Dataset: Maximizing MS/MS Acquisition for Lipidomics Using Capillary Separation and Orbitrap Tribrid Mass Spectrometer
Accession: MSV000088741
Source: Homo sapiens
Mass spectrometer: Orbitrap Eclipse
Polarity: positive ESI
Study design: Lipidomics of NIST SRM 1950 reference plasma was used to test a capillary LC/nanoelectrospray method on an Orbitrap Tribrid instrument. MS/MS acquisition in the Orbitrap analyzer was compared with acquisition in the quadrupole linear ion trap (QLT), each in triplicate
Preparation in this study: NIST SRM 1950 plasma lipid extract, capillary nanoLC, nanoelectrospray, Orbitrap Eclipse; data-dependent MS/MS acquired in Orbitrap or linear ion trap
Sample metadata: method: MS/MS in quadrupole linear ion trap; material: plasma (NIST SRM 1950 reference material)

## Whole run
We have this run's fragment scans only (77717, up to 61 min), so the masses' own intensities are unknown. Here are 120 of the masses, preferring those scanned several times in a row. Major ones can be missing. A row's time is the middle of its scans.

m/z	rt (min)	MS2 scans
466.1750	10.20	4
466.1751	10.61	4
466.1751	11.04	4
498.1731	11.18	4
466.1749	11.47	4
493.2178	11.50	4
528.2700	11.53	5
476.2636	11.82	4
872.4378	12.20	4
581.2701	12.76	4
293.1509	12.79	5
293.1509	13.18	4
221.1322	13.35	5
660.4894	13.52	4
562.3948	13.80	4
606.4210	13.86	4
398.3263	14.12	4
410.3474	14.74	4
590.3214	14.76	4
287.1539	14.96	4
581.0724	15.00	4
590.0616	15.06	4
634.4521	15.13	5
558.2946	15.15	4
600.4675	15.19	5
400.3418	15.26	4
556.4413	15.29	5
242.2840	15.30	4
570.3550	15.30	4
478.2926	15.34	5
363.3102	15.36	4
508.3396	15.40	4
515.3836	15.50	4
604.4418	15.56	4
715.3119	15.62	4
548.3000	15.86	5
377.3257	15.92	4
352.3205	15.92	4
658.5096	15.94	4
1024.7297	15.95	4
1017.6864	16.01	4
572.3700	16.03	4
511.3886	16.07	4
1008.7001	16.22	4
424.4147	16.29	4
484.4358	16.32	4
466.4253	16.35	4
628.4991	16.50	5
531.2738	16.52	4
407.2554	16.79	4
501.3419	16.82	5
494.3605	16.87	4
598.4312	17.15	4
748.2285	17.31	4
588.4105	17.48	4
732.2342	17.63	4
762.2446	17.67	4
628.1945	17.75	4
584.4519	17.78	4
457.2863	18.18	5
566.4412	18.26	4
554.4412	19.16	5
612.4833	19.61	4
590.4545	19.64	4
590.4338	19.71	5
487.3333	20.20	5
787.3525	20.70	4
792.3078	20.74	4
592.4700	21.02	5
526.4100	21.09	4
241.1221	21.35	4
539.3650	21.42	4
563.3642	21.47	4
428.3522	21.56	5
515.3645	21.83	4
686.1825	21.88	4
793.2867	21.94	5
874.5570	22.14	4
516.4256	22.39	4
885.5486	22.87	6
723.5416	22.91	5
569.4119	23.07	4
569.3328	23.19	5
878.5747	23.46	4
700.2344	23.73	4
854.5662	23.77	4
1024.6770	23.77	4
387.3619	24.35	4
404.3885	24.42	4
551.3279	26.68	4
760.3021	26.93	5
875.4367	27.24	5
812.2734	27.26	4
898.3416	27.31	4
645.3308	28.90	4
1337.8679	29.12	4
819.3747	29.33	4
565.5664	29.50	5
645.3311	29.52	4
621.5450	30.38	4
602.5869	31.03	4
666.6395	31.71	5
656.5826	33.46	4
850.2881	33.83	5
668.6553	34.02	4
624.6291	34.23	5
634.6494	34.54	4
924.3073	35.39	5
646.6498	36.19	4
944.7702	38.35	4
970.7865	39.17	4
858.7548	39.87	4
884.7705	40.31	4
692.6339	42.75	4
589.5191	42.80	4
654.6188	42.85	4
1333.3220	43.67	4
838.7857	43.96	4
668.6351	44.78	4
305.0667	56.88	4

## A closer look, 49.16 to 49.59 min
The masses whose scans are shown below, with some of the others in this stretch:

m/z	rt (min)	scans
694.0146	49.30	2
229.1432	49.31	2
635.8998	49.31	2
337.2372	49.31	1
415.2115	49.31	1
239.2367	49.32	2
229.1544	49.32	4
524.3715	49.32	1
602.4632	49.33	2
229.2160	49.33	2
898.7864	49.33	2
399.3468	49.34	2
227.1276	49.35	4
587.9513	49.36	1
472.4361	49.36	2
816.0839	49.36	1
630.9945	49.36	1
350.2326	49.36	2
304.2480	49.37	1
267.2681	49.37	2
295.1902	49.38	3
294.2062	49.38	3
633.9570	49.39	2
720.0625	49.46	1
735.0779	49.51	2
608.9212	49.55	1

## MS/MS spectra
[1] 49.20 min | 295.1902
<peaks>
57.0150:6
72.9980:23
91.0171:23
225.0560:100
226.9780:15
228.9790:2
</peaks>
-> Tentative composition C17H27O4+. This ion alone may not settle the call. Some main peaks are unassigned, so the spectrum may be mixed.

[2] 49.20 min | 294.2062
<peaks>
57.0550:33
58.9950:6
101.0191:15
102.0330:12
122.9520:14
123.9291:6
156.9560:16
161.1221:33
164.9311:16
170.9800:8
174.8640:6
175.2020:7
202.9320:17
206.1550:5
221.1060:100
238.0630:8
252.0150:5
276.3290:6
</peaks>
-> Tentative composition C17H28NO3+.

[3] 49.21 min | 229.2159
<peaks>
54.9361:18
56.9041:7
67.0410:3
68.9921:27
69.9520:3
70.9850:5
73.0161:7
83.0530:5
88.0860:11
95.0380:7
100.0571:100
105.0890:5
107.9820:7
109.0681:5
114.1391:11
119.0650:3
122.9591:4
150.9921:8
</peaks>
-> Tentative composition C14H29O2+. This scan alone may not settle the call. Some main peaks are unassigned, so the spectrum may be mixed.

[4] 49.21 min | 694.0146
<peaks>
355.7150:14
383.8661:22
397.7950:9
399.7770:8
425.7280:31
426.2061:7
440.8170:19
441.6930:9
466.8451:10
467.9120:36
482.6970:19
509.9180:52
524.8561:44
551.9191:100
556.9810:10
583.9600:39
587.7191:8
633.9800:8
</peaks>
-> Likely inorganic or metal-containing ion. Confidence 0.65.

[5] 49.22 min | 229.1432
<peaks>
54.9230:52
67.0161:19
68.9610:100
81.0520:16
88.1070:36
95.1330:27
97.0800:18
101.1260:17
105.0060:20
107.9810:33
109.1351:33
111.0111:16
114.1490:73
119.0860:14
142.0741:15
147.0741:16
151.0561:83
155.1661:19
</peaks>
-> Not annotated.

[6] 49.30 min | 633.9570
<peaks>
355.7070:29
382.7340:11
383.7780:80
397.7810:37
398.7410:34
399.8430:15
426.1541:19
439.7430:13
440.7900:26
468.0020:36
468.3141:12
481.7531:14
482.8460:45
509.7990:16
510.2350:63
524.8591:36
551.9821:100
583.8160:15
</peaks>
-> Likely inorganic or metal-containing ion. Confidence 0.65.

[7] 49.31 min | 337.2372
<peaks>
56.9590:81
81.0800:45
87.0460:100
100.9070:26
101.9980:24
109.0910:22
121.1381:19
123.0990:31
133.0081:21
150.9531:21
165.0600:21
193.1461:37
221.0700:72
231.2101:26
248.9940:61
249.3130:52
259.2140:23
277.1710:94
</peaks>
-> Tentative composition C20H33O4+. Some main peaks are unassigned, so the spectrum may be mixed.

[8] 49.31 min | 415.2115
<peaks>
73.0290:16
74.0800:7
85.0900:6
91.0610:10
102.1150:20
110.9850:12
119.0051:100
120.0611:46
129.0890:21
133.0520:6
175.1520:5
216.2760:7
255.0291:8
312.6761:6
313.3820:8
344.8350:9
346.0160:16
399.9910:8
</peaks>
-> Tentative composition C24H31O6+. This scan alone may not settle the call. Some main peaks are unassigned, so the spectrum may be mixed.

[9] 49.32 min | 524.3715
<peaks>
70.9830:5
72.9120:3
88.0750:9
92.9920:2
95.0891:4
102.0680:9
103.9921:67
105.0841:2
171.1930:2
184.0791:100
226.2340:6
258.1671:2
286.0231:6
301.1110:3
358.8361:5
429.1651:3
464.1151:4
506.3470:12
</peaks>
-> Composition C26H55NO7P+; not identified further. This scan alone may not settle the call. Some main peaks are unassigned, so the spectrum may be mixed.

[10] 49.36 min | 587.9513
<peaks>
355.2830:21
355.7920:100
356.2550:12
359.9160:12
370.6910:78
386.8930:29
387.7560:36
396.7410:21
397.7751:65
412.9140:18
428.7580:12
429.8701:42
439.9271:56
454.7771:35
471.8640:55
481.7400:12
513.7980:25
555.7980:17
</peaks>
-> Likely inorganic or metal-containing ion. Confidence 0.65.

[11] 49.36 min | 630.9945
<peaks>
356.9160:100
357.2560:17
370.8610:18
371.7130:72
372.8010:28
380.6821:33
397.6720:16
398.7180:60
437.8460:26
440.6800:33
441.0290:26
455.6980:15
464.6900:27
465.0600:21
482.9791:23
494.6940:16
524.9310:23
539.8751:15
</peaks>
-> Likely inorganic or metal-containing ion. Confidence 0.65.

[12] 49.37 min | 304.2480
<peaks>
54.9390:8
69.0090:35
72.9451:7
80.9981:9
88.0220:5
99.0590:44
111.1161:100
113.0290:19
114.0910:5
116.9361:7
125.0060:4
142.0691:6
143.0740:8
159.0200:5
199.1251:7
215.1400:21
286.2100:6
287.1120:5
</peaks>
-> Tentative composition C16H34NO4+.

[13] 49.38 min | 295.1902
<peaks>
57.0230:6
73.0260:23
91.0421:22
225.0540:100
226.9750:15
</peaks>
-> Likely siloxane background ion. This scan alone may not settle the call. Confidence 0.93.

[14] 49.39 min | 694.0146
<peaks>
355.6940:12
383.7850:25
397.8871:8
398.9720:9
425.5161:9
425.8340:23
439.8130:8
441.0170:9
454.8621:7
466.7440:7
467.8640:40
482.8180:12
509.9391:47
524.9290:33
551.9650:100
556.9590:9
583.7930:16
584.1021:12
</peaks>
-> Likely inorganic or metal-containing ion. Confidence 0.65.

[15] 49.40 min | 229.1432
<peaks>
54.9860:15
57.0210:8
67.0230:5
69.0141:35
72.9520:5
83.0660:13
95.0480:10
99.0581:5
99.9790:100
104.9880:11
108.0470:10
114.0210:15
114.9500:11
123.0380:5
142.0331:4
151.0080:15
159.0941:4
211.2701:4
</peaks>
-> Tentative composition C12H21O4+. This ion alone may not settle the call.

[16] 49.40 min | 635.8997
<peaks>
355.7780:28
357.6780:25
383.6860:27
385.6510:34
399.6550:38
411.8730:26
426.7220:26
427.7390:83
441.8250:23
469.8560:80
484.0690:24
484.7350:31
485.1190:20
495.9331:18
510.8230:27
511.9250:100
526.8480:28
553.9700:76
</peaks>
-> Likely inorganic or metal-containing ion. Confidence 0.65.

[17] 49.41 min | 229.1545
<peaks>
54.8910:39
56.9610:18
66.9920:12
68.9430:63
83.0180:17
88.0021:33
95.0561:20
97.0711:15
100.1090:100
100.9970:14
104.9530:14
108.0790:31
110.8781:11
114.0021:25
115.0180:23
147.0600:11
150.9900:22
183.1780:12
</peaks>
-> Tentative composition C11H21N2O3+. This scan alone may not settle the call.

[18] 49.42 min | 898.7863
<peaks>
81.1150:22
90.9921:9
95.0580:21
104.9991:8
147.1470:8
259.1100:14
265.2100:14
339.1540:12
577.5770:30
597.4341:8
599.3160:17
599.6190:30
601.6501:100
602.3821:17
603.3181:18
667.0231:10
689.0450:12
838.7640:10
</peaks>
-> Composition C57H104NO6+; not identified further.

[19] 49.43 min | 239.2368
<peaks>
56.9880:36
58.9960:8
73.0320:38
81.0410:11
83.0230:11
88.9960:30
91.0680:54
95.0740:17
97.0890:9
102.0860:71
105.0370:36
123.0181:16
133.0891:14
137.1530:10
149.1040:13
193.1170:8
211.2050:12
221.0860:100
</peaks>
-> Neutral losses: C2H4 to 211.2050.

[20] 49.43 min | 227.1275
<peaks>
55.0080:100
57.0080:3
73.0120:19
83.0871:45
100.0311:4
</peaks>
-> Composition C12H19O4+; not identified further. This scan alone may not settle the call. Some main peaks are unassigned, so the spectrum may be mixed.

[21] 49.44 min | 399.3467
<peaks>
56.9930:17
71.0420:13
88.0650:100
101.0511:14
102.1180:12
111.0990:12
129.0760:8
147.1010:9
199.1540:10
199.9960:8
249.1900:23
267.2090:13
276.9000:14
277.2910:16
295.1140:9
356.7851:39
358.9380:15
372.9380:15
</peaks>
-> Tentative composition C24H47O4+. Some main peaks are unassigned, so the spectrum may be mixed.

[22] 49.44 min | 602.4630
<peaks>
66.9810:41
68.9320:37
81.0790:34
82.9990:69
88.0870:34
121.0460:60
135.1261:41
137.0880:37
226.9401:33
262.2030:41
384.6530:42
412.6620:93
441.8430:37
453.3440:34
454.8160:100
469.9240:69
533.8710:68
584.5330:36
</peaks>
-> Unassigned.

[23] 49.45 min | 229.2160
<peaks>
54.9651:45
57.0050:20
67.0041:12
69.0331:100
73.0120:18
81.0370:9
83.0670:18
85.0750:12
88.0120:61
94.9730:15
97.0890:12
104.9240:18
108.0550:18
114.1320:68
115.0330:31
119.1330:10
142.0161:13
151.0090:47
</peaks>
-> Tentative composition C14H29O2+.

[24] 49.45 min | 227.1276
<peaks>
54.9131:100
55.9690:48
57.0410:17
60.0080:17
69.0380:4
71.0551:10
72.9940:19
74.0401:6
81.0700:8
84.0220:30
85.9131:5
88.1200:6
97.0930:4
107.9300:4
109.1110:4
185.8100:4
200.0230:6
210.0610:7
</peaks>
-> Composition C12H19O4+; not identified further. This scan alone may not settle the call. Some main peaks are unassigned, so the spectrum may be mixed.

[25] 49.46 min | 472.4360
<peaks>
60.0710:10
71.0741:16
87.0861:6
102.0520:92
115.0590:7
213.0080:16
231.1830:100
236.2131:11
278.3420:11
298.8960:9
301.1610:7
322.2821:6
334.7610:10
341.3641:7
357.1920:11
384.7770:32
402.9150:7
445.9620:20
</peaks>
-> Tentative composition C28H58NO4+.

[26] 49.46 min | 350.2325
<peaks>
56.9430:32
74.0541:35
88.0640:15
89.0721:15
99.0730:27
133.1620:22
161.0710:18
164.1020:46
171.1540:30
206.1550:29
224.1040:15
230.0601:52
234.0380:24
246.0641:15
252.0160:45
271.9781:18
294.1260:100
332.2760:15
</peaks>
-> Tentative composition C20H32NO4+. Some main peaks are unassigned, so the spectrum may be mixed.

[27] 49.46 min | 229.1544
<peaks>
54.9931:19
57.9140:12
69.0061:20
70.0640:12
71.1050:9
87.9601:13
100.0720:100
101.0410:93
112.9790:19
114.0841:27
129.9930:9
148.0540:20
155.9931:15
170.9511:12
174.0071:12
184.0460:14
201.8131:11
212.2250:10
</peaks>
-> Tentative composition C11H21N2O3+. This scan alone may not settle the call. Some main peaks are unassigned, so the spectrum may be mixed.

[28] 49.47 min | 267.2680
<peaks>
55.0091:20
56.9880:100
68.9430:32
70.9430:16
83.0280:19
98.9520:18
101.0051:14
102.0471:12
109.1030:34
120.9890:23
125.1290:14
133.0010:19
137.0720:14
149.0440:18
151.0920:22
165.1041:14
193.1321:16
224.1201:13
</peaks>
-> Not annotated.

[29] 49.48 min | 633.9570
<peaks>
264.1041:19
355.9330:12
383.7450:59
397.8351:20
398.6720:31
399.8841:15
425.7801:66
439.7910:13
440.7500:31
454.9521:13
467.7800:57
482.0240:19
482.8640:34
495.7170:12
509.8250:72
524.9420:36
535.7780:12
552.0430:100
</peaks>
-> Likely inorganic or metal-containing ion. Confidence 0.65.

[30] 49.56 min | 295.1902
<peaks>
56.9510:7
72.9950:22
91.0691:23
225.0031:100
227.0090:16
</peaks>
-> Tentative composition C17H27O4+. This ion alone may not settle the call. Some main peaks are unassigned, so the spectrum may be mixed.

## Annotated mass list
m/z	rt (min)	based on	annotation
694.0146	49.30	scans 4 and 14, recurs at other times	probably an inorganic or metal-containing ion (perhaps background, or a peak's tail)
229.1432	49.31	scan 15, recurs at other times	tentatively C12H21O4+ (perhaps background, or a peak's tail)
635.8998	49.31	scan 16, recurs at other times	probably an inorganic or metal-containing ion (perhaps background, or a peak's tail)
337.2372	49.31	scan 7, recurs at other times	tentatively C20H33O4+ (the spectrum may be mixed) (perhaps background, or a peak's tail)
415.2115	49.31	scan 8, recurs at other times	tentatively C24H31O6+ (the spectrum may be mixed) (perhaps background, or a peak's tail)
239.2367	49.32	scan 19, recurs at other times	unknown (perhaps background, or a peak's tail)
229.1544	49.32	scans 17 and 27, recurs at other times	tentatively C11H21N2O3+ (perhaps background, or a peak's tail)
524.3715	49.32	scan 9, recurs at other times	probably C26H55NO7P+ (the spectrum may be mixed) (perhaps background, or a peak's tail)
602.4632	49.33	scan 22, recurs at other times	unknown (perhaps background, or a peak's tail)
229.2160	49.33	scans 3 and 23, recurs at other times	tentatively C14H29O2+ (the spectrum may be mixed) (perhaps background, or a peak's tail)
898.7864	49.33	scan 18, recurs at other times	probably C57H104NO6+ (perhaps background, or a peak's tail)
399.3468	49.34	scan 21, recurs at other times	tentatively C24H47O4+ (the spectrum may be mixed) (perhaps background, or a peak's tail)
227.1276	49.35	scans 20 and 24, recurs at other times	probably C12H19O4+ (the spectrum may be mixed) (perhaps background, or a peak's tail)
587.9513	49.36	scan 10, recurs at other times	probably an inorganic or metal-containing ion (perhaps background, or a peak's tail)
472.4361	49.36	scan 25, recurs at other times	tentatively C28H58NO4+ (perhaps background, or a peak's tail)
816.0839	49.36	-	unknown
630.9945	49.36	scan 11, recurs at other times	probably an inorganic or metal-containing ion (perhaps background, or a peak's tail)
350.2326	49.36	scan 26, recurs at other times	tentatively C20H32NO4+ (the spectrum may be mixed) (perhaps background, or a peak's tail)
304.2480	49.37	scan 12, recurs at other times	tentatively C16H34NO4+ (perhaps background, or a peak's tail)
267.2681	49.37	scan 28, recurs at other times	unknown (perhaps background, or a peak's tail)
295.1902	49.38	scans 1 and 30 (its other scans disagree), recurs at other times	tentatively C17H27O4+ (the spectrum may be mixed) (perhaps background, or a peak's tail)
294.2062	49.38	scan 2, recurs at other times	tentatively C17H28NO3+ (perhaps background, or a peak's tail)
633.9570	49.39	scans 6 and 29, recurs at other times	probably an inorganic or metal-containing ion (perhaps background, or a peak's tail)
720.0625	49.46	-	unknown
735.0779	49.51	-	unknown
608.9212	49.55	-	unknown